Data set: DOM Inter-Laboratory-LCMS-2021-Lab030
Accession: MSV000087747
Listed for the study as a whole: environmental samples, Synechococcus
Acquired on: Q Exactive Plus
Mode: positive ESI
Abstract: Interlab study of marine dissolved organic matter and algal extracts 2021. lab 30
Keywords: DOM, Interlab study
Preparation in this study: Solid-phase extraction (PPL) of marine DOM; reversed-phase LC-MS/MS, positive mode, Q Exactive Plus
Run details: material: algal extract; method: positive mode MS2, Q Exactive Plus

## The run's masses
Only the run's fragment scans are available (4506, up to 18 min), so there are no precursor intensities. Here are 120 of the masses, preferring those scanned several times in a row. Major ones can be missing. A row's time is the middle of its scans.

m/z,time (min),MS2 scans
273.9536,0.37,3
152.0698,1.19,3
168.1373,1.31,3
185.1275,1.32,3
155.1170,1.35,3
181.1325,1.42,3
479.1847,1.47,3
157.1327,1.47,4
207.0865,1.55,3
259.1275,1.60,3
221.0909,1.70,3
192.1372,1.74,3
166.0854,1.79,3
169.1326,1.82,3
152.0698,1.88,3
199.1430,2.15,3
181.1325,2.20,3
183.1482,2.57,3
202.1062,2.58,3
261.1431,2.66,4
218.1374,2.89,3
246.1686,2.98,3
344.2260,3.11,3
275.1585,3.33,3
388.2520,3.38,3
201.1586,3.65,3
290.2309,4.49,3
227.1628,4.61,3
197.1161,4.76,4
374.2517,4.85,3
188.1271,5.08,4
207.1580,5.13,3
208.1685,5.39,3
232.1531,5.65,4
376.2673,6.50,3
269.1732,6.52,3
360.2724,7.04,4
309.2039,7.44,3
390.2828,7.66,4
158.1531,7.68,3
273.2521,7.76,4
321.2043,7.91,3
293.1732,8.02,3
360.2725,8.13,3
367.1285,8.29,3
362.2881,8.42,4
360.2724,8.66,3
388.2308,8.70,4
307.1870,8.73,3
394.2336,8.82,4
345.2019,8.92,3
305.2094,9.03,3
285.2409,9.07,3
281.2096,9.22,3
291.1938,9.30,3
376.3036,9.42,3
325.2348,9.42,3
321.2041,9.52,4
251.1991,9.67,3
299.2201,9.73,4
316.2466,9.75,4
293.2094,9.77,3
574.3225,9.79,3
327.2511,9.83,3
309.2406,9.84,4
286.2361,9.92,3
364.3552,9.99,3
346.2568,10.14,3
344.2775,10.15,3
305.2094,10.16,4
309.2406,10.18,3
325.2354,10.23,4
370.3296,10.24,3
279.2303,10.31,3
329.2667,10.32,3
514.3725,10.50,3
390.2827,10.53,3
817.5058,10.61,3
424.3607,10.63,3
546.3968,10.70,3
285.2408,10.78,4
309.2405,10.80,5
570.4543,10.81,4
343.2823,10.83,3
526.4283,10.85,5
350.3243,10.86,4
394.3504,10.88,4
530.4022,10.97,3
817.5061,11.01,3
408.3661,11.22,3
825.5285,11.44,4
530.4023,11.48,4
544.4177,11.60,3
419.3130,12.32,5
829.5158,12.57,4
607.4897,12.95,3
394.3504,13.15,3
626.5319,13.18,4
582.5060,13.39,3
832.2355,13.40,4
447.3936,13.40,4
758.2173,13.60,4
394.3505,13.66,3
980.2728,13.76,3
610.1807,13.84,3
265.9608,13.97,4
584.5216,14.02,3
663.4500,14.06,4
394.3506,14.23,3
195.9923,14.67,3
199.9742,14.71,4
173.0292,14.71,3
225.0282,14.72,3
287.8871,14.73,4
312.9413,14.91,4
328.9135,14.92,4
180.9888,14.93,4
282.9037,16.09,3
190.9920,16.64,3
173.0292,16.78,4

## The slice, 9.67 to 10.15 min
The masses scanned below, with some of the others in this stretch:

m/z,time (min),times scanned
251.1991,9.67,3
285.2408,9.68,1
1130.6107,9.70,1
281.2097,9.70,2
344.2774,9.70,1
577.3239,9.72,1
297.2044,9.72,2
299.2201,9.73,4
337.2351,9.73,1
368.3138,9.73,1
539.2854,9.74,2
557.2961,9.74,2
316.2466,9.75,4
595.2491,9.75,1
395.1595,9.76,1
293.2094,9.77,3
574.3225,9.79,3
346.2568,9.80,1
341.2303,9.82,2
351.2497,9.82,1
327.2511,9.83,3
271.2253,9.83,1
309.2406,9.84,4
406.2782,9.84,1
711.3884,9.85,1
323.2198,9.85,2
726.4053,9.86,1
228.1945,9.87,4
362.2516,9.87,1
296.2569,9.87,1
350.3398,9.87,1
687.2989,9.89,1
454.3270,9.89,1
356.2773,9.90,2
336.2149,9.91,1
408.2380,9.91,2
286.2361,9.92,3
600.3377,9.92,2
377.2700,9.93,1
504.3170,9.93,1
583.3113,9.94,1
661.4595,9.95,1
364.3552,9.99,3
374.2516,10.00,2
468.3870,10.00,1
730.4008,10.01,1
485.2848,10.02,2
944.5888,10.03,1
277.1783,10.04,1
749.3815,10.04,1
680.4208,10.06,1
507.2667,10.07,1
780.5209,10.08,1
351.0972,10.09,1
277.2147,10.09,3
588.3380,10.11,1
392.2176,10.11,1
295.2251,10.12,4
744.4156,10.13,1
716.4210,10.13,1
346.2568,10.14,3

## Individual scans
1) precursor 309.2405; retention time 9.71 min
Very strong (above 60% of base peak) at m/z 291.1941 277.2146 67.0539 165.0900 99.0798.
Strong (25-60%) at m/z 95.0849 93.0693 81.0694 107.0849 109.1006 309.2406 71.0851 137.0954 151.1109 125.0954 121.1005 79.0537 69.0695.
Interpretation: Composition C19H33O3+; not identified further. (p = 1.00).
Assigned peaks: 67.0539 C5H7+ | 69.0695 C5H9+ | 71.0851 C5H11+ | 79.0537 C6H7+ | 81.0694 C6H9+ | 93.0693 C7H9+ | 95.0849 C7H11+ | 99.0798 C6H11O+ | 107.0849 C8H11+ | 109.1006 C8H13+ | 121.1005 C9H13+ | 125.0954 C8H13O+ | 137.0954 C9H13O+ | 151.1109 C10H15O+ | 165.0900 C10H13O2+ | 277.2146 C18H29O2+ | 309.2406 C19H33O3+ precursor

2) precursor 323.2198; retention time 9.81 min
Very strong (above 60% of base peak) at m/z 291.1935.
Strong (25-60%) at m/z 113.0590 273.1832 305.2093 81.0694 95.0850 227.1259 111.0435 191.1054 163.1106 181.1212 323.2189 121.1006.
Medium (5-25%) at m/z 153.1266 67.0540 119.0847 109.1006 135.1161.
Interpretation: Composition C19H31O4+; not identified further. (p = 1.00).
Assigned peaks: 67.0540 C5H7+ | 81.0694 C6H9+ | 95.0850 C7H11+ | 109.1006 C8H13+ | 111.0435 C6H7O2+ | 113.0590 C6H9O2+ | 119.0847 C9H11+ | 121.1006 C9H13+ | 135.1161 C10H15+ | 153.1266 C10H17O+ | 163.1106 C11H15O+ | 181.1212 C11H17O2+ | 191.1054 C12H15O2+ | 227.1259 C12H19O4+ | 273.1832 C18H25O2+ | 291.1935 C18H27O3+ | 305.2093 C19H29O3+ | 323.2189 C19H31O4+ precursor

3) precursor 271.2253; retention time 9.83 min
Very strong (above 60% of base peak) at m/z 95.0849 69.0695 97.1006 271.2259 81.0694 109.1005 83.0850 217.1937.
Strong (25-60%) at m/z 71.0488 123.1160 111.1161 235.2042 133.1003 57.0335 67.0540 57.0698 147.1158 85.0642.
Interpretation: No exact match. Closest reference: FA 18:2;O ([M+H]+ 297.2424), shifted by -26.0157 (-C2H2). That gives C16H30O3 ([M+H]+). Likely change: C2H2 fewer. The link is tentative.
Assigned peaks: 57.0335 C3H5O+ | 57.0698 C4H9+ | 67.0540 C5H7+ | 69.0695 C5H9+ | 71.0488 C4H7O+ | 81.0694 C6H9+ | 83.0850 C6H11+ | 85.0642 C5H9O+ | 95.0849 C7H11+ | 97.1006 C7H13+ | 109.1005 C8H13+ | 111.1161 C8H15+ | 123.1160 C9H15+ | 133.1003 C10H13+ | 147.1158 C11H15+ | 217.1937 C16H25+ | 235.2042 C16H27O+ | 271.2259 C16H31O3+ precursor

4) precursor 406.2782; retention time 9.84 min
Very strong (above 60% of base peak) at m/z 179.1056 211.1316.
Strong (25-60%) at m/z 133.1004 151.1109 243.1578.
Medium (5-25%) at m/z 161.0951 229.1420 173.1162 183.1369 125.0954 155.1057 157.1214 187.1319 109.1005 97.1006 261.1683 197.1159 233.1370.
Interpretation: Ion C20H40NO7+, likely [M+NH4]+ of C20H36O7; structure open. (p = 0.96). Class: Fatty Acyls.
Assigned peaks: 97.1006 C7H13+ | 109.1005 C8H13+ | 125.0954 C8H13O+ | 133.1004 C10H13+ | 151.1109 C10H15O+ | 155.1057 C9H15O2+ | 157.1214 C9H17O2+ | 161.0951 C11H13O+ | 173.1162 C9H17O3+ | 179.1056 C11H15O2+ | 183.1369 C11H19O2+ | 187.1319 C10H19O3+ | 197.1159 C11H17O3+ | 211.1316 C12H19O3+ | 229.1420 C12H21O4+ | 233.1370 C11H21O5+ | 243.1578 C13H23O4+ | 261.1683 C13H25O5+

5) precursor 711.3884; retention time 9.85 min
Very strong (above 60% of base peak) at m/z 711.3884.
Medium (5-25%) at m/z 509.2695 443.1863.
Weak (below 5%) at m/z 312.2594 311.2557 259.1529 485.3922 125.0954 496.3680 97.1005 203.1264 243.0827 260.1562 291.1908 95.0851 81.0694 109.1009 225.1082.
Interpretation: Ion C35H60NaO13+, likely [M+Na]+ of C35H60O13; structure open. (p = 0.92).
Assigned peaks: 81.0694 C6H9+ | 95.0851 C7H11+ | 97.1005 C7H13+ | 109.1009 C8H13+ | 125.0954 C8H13O+ | 203.1264 C10H19O4+ | 225.1082 C10H18NaO4+ | 243.0827 C9H16NaO6+ | 259.1529 C13H23O5+ | 291.1908 C16H28NaO3+ | 311.2557 C19H35O3+ | 443.1863 C19H32NaO10+ | 485.3922 C30H54NaO3+ | 509.2695 C25H42NaO9+ | 711.3884 C35H60NaO13+ precursor

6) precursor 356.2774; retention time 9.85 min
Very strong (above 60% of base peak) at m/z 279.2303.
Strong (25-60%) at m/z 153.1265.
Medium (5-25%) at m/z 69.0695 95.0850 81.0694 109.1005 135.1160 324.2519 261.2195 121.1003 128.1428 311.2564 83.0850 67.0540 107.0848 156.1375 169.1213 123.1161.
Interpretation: Composition C20H38NO4+; not identified further. (p = 0.99).
Assigned peaks: 67.0540 C5H7+ | 69.0695 C5H9+ | 81.0694 C6H9+ | 83.0850 C6H11+ | 95.0850 C7H11+ | 107.0848 C8H11+ | 109.1005 C8H13+ | 121.1003 C9H13+ | 123.1161 C9H15+ | 135.1160 C10H15+ | 153.1265 C10H17O+ | 156.1375 C9H18NO+ | 169.1213 C10H17O2+ | 261.2195 C18H29O+ | 279.2303 C18H31O2+ | 311.2564 C19H35O3+ | 324.2519 C19H34NO3+

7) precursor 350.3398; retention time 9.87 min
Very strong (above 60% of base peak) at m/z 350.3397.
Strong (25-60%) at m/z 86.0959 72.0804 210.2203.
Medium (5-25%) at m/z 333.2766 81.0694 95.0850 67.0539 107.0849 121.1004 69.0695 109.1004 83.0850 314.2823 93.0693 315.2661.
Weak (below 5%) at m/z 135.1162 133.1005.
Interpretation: Best ion formula, uncertain: C23H44NO+. (p = 0.58).
Assigned peaks: 67.0539 C5H7+ | 69.0695 C5H9+ | 72.0804 C4H10N+ | 81.0694 C6H9+ | 83.0850 C6H11+ | 86.0959 C5H12N+ | 93.0693 C7H9+ | 95.0850 C7H11+ | 107.0849 C8H11+ | 109.1004 C8H13+ | 121.1004 C9H13+ | 133.1005 C10H13+ | 135.1162 C10H15+ | 210.2203 C14H28N+ | 350.3397 C23H44NO+ precursor

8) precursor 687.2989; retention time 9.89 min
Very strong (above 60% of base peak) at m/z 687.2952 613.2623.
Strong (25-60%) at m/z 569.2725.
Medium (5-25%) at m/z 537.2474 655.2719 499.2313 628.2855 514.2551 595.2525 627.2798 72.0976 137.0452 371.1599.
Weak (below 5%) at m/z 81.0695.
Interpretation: Best ion formula, uncertain: C37H43N4O9+. (p = 0.51).
Assigned peaks: 81.0695 C6H9+ | 137.0452 C5H5N4O+ | 499.2313 C29H31N4O4+ | 514.2551 C32H36NO5+ | 537.2474 C32H33N4O4+ | 595.2525 C34H35N4O6+ | 613.2623 C34H37N4O7+ | 655.2719 C36H39N4O8+ | 687.2952 C37H43N4O9+ precursor

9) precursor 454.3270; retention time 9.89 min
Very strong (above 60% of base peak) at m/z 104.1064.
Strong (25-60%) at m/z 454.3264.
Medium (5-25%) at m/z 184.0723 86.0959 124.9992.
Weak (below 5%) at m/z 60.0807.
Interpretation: Probably LPC O-14:0, C22H48NO6P, as [M+H]+. (p = 0.81).
Assigned peaks: 60.0807 C3H10N+ | 86.0959 C5H12N+ | 104.1064 C5H14NO+ | 124.9992 C2H6O4P+ | 184.0723 C5H15NO4P+ | 454.3264 C22H49NO6P+ precursor

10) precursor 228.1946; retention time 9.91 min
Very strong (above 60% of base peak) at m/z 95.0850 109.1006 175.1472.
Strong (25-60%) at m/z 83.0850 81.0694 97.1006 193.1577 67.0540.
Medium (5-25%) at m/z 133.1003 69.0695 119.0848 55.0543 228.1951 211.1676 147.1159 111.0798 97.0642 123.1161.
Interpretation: Composition C13H26NO2+; not identified further. (p = 1.00).
Assigned peaks: 55.0543 C4H7+ | 67.0540 C5H7+ | 69.0695 C5H9+ | 81.0694 C6H9+ | 83.0850 C6H11+ | 95.0850 C7H11+ | 97.0642 C6H9O+ | 97.1006 C7H13+ | 109.1006 C8H13+ | 111.0798 C7H11O+ | 119.0848 C9H11+ | 123.1161 C9H15+ | 133.1003 C10H13+ | 147.1159 C11H15+ | 175.1472 C13H19+ | 193.1577 C13H21O+ | 211.1676 C13H23O2+ | 228.1951 C13H26NO2+ precursor

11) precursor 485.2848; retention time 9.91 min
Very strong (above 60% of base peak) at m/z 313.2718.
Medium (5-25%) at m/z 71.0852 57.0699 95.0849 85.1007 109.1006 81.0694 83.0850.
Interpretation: Tentatively the lipid LPG 16:0 (C22H45O9P, [M+H]+). (p = 0.68).
Assigned peaks: 57.0699 C4H9+ | 71.0852 C5H11+ | 81.0694 C6H9+ | 83.0850 C6H11+ | 85.1007 C6H13+ | 95.0849 C7H11+ | 109.1006 C8H13+ | 313.2718 C19H37O3+

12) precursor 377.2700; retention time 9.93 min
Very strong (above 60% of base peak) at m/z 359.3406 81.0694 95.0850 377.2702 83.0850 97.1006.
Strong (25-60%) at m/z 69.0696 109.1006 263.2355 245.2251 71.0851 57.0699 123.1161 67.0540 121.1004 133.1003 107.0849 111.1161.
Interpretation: Small ions: 133.1003 C10H13+, 123.1161 C9H15+, 121.1004 C9H13+, 111.1161 C8H15+, 109.1006 C8H13+, 107.0849 C8H11+, 97.1006 C7H13+, 95.0850 C7H11+, 83.0850 C6H11+, 81.0694 C6H9+, 71.0851 C5H11+, 69.0696 C5H9+, 67.0540 C5H7+, 57.0699 C4H9+. No formula scored well. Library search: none.

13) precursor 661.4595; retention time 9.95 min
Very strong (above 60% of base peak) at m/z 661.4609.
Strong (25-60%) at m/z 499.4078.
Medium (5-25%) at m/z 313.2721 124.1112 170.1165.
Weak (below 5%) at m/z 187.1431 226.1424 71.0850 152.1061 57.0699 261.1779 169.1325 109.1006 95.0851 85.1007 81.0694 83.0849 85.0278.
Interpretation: Neutral losses: C6H10O5 to 499.4078. Small ions: 170.1165 C9H16NO2+, 169.1325 C9H17N2O+, 152.1061 C9H14NO+, 124.1112 C8H14N+, 109.1006 C8H13+, 95.0851 C7H11+, 85.1007 C6H13+, 83.0849 C6H11+, 81.0694 C6H9+, 71.0850 C5H11+, 57.0699 C4H9+. Ranked ion formulas (unconfirmed): C34H65N2O10+ 0.25. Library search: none.

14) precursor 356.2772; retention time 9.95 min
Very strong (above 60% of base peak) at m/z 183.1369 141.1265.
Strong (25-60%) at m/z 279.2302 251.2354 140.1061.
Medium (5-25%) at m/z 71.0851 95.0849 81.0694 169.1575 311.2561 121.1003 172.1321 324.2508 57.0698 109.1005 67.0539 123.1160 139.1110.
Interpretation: Composition C20H38NO4+; not identified further. (p = 1.00).
Assigned peaks: 57.0698 C4H9+ | 67.0539 C5H7+ | 71.0851 C5H11+ | 81.0694 C6H9+ | 95.0849 C7H11+ | 109.1005 C8H13+ | 121.1003 C9H13+ | 123.1160 C9H15+ | 139.1110 C9H15O+ | 140.1061 C8H14NO+ | 141.1265 C9H17O+ | 169.1575 C11H21O+ | 172.1321 C9H18NO2+ | 183.1369 C11H19O2+ | 251.2354 C17H31O+ | 279.2302 C18H31O2+ | 311.2561 C19H35O3+ | 324.2508 C19H34NO3+

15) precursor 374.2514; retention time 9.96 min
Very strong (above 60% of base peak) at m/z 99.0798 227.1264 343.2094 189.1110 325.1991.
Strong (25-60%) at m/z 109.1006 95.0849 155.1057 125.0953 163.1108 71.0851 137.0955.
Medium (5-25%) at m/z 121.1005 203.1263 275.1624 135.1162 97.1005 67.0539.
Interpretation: Ion C19H36NO6+, likely [M+NH4]+ of C19H32O6; structure open. (p = 0.80).
Assigned peaks: 67.0539 C5H7+ | 71.0851 C5H11+ | 95.0849 C7H11+ | 97.1005 C7H13+ | 99.0798 C6H11O+ | 109.1006 C8H13+ | 121.1005 C9H13+ | 125.0953 C8H13O+ | 135.1162 C10H15+ | 137.0955 C9H13O+ | 155.1057 C9H15O2+ | 163.1108 C11H15O+ | 189.1110 C9H17O4+ | 203.1263 C10H19O4+ | 227.1264 C12H19O4+ | 275.1624 C17H23O3+ | 325.1991 C18H29O5+ | 343.2094 C18H31O6+

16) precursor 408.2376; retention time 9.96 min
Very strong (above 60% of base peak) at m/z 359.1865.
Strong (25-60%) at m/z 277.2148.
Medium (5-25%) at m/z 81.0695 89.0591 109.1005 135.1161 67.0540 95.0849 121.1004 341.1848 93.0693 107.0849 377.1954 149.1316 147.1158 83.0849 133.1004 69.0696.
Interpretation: Ion C19H38NO6S+, likely [M+NH4]+ of C19H34O6S; structure open. (p = 0.76).
Assigned peaks: 67.0540 C5H7+ | 69.0696 C5H9+ | 81.0695 C6H9+ | 83.0849 C6H11+ | 89.0591 C4H9O2+ | 93.0693 C7H9+ | 95.0849 C7H11+ | 107.0849 C8H11+ | 109.1005 C8H13+ | 121.1004 C9H13+ | 133.1004 C10H13+ | 135.1161 C10H15+ | 147.1158 C11H15+ | 149.1316 C11H17+ | 277.2148 C18H29O2+ | 359.1865 C18H31O5S+

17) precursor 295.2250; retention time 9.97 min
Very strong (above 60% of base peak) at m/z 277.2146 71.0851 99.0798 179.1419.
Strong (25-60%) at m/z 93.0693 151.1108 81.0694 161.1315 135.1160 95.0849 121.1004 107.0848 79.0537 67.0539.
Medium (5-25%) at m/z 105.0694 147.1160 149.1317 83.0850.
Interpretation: Composition C18H31O3+; not identified further. (p = 1.00).
Assigned peaks: 67.0539 C5H7+ | 71.0851 C5H11+ | 79.0537 C6H7+ | 81.0694 C6H9+ | 83.0850 C6H11+ | 93.0693 C7H9+ | 95.0849 C7H11+ | 99.0798 C6H11O+ | 105.0694 C8H9+ | 107.0848 C8H11+ | 121.1004 C9H13+ | 135.1160 C10H15+ | 147.1160 C11H15+ | 149.1317 C11H17+ | 151.1108 C10H15O+ | 161.1315 C12H17+ | 179.1419 C12H19O+ | 277.2146 C18H29O2+

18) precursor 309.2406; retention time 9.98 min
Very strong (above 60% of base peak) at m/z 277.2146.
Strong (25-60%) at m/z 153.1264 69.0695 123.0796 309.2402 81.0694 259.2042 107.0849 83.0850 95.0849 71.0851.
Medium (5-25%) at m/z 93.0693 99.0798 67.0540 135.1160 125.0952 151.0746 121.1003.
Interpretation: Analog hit: FA 18:1;O methyl ester | [M+H-H2O]+ | delta +13.9793 | +O -H2. Ion formula C19H33O3+. Most simply CH2 oxidized to a carbonyl, position undetermined. Treat the relationship as a lead only.
Assigned peaks: 67.0540 C5H7+ | 69.0695 C5H9+ | 71.0851 C5H11+ | 81.0694 C6H9+ | 83.0850 C6H11+ | 93.0693 C7H9+ | 95.0849 C7H11+ | 99.0798 C6H11O+ | 107.0849 C8H11+ | 121.1003 C9H13+ | 123.0796 C8H11O+ | 125.0952 C8H13O+ | 135.1160 C10H15+ | 151.0746 C9H11O2+ | 153.1264 C10H17O+ | 259.2042 C18H27O+ | 277.2146 C18H29O2+ | 309.2402 C19H33O3+ precursor

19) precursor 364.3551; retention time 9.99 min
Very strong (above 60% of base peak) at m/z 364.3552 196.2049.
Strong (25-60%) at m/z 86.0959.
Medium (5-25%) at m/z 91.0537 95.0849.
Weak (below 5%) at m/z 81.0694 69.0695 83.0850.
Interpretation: Best ion formula, uncertain: C24H46NO+. (p = 0.84).
Assigned peaks: 69.0695 C5H9+ | 81.0694 C6H9+ | 83.0850 C6H11+ | 86.0959 C5H12N+ | 91.0537 C7H7+ | 95.0849 C7H11+ | 196.2049 C13H26N+ | 364.3552 C24H46NO+ precursor

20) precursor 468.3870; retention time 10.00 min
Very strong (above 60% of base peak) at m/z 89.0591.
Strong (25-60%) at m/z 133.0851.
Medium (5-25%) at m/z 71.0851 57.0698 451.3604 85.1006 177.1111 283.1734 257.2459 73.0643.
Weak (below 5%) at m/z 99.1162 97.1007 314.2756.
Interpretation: [M+NH4]+ of C24H50O7; a weak lead is Hexaethylene glycol monododecyl ether, CCCCCCCCCCCCOCCOCCOCCOCCOCCOCCO or something close to it. (p = 0.57).
Assigned peaks: 57.0698 C4H9+ | 71.0851 C5H11+ | 73.0643 C4H9O+ | 85.1006 C6H13+ | 97.1007 C7H13+ | 99.1162 C7H15+ | 257.2459 C16H33O2+ | 283.1734 C12H27O7+ | 451.3604 C24H51O7+

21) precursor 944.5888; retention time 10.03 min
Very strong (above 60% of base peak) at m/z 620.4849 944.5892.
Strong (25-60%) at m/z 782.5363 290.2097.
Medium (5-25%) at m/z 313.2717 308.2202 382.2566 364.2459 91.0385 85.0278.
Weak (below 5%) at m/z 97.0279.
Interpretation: Neutral losses: C6H10O5 to 782.5363, C12H20O10 to 620.4849. Small ions: 91.0385 C3H7O3+, 85.0278 C4H5O2+. No formula scored well. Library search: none.

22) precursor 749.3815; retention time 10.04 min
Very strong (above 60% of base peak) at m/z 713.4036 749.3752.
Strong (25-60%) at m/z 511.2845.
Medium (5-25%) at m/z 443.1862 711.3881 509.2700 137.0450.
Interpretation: Neutral losses: HCl to 713.4036. Small ions: 137.0450 C5H5N4O+. No formula scored well. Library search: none.

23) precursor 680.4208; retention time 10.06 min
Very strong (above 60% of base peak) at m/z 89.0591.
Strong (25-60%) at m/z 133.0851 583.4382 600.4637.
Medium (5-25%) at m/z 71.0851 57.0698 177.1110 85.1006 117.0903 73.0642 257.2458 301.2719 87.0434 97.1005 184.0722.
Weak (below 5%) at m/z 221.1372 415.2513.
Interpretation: [M+NH4]+ of C30H62O13S; a weak lead is CCCCCCCCCCCCOCCOCCOCCOCCOCCOCCOCCOCCOCCOS(=O)(=O)O or something close to it. (p = 0.56).
Assigned peaks: 57.0698 C4H9+ | 71.0851 C5H11+ | 73.0642 C4H9O+ | 85.1006 C6H13+ | 87.0434 C4H7O2+ | 89.0591 C4H9O2+ | 97.1005 C7H13+ | 117.0903 C6H13O2+ | 133.0851 C6H13O3+ | 177.1110 C8H17O4+ | 221.1372 C10H21O5+ | 257.2458 C16H33O2+ | 301.2719 C18H37O3+ | 415.2513 C18H39O10+ | 583.4382 C30H63O10+

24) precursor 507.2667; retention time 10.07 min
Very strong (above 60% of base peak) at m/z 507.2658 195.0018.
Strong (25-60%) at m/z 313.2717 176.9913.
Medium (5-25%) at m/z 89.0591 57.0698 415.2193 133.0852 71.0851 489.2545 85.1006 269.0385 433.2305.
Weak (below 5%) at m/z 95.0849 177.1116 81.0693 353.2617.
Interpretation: Appears at about the same time as scan 11, and the two masses fit one molecule, C22H45O9P, as [M+H]+ there and [M+Na]+ here. Lipid LPG 16:0 (C22H45O9P, [M+Na]+); chains and positions are not fixed. (p = 0.90).
Assigned peaks: 57.0698 C4H9+ | 71.0851 C5H11+ | 81.0693 C6H9+ | 85.1006 C6H13+ | 89.0591 C4H9O2+ | 95.0849 C7H11+ | 133.0852 C6H13O3+ | 176.9913 C3H7NaO5P+ | 177.1116 C8H17O4+ | 195.0018 C3H9NaO6P+ | 269.0385 C6H15NaO8P+ | 313.2717 C19H37O3+ | 415.2193 C19H37NaO6P+ | 433.2305 C19H39NaO7P+ | 489.2545 C22H43NaO8P+ | 507.2658 C22H45NaO9P+ precursor

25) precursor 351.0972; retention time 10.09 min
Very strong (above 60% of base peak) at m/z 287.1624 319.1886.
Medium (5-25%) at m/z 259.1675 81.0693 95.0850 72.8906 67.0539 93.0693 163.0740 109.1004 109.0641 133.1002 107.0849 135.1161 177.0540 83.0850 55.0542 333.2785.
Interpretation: Ion C19H20KO4+, likely [M+K]+ of C19H20O4; structure open. Some main peaks are unassigned, so the spectrum may be mixed.

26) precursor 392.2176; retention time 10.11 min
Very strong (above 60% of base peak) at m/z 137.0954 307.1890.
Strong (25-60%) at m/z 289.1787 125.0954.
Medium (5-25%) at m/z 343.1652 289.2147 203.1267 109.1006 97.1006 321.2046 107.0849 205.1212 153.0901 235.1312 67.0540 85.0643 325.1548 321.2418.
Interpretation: Best ion formula, uncertain: C19H35ClNO5+. (p = 0.61).
Assigned peaks: 67.0540 C5H7+ | 85.0643 C5H9O+ | 97.1006 C7H13+ | 107.0849 C8H11+ | 109.1006 C8H13+ | 125.0954 C8H13O+ | 137.0954 C9H13O+ | 153.0901 C9H13O2+ | 203.1267 C10H19O4+ | 205.1212 C13H17O2+ | 289.2147 C19H29O2+ | 325.1548 C18H26ClO3+ | 343.1652 C18H28ClO4+

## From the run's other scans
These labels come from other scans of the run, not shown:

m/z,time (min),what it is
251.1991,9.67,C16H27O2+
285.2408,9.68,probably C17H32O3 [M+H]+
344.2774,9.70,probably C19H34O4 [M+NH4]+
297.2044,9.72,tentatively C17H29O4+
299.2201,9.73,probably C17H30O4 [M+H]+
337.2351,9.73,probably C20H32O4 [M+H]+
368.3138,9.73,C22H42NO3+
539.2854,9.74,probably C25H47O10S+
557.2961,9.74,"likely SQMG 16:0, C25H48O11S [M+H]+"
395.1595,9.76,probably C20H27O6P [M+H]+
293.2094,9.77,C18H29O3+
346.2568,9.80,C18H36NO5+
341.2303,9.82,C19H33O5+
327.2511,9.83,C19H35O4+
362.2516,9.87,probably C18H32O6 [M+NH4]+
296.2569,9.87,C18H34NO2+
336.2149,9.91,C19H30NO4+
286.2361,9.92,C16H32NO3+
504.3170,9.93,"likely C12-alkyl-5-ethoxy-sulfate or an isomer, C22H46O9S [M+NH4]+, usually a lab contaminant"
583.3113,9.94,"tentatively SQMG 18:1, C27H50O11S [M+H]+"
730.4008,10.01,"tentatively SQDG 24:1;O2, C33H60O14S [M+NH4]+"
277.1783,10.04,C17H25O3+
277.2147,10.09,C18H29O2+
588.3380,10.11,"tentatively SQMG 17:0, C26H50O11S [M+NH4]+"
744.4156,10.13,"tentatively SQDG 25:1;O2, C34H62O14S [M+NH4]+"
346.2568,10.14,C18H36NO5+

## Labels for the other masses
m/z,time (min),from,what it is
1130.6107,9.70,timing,probably [2M+NH4]+ of the molecule that gives 557.2961 (likely SQMG 16:0)
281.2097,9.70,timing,probably [M+H-H2O]+ of the molecule that gives 299.2201 (C17H30O4)
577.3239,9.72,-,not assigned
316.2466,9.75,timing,probably [M+NH4]+ of the molecule that gives 299.2201 (C17H30O4)
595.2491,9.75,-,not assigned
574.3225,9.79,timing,probably [M+NH4]+ of the molecule that gives 557.2961 (likely SQMG 16:0)
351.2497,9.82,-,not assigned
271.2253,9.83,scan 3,probably C16H30O3 [M+H]+
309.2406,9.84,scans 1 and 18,C19H33O3+
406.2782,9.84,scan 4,probably C20H36O7 [M+NH4]+
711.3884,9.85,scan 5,probably C35H60O13 [M+Na]+
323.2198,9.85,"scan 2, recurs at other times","C19H31O4+ (perhaps background, or a peak's tail)"
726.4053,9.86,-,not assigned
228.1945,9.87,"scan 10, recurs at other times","C13H26NO2+ (perhaps background, or a peak's tail)"
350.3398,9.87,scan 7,tentatively C23H44NO+
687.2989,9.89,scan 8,tentatively C37H43N4O9+
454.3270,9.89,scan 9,"likely LPC O-14:0, C22H48NO6P [M+H]+"
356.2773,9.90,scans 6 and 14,C20H38NO4+
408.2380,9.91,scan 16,probably C19H34O6S [M+NH4]+
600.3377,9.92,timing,probably [M+NH4]+ of the molecule that gives 583.3113 (tentatively SQMG 18:1)
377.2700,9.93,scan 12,not assigned
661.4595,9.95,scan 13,not assigned
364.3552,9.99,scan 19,tentatively C24H46NO+
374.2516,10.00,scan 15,probably C19H32O6 [M+NH4]+
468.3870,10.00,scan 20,"tentatively Hexaethylene glycol monododecyl ether or an isomer, C24H50O7 [M+NH4]+, usually a lab contaminant"
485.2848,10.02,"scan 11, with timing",probably [M+H]+ of the molecule that gives 507.2667 (LPG 16:0)
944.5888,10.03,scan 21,not assigned
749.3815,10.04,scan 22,not assigned
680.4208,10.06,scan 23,"tentatively CCCCCCCCCCCCOCCOCCOCCOCCOCCOCCOCCOCCOCCOS(=O)(=O)O or an isomer, C30H62O13S [M+NH4]+, usually a lab contaminant"
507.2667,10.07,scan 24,"LPG 16:0, C22H45O9P [M+Na]+"
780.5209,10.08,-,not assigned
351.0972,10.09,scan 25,probably C19H20O4 [M+K]+ (the spectrum may be mixed)
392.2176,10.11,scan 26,tentatively C19H35ClNO5+
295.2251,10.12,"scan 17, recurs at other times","C18H31O3+ (perhaps background, or a peak's tail)"
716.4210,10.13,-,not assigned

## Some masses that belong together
- At 9.73 min, 3 masses probably come from one molecule, C17H30O4: 299.2201 [M+H]+, 316.2466 [M+NH4]+ and 281.2097 [M+H-H2O]+.
- At 9.74 min, 3 masses probably come from one molecule, likely SQMG 16:0 (C25H48O11S): 557.2961 [M+H]+, 574.3225 [M+NH4]+ and 1130.6107 [2M+NH4]+.
- At 9.94 min, 2 masses probably come from one molecule, tentatively SQMG 18:1 (C27H50O11S): 583.3113 [M+H]+ and 600.3377 [M+NH4]+.
- At 10.07 min, 2 masses probably come from one molecule, LPG 16:0 (C22H45O9P): 507.2667 [M+Na]+ and 485.2848 [M+H]+.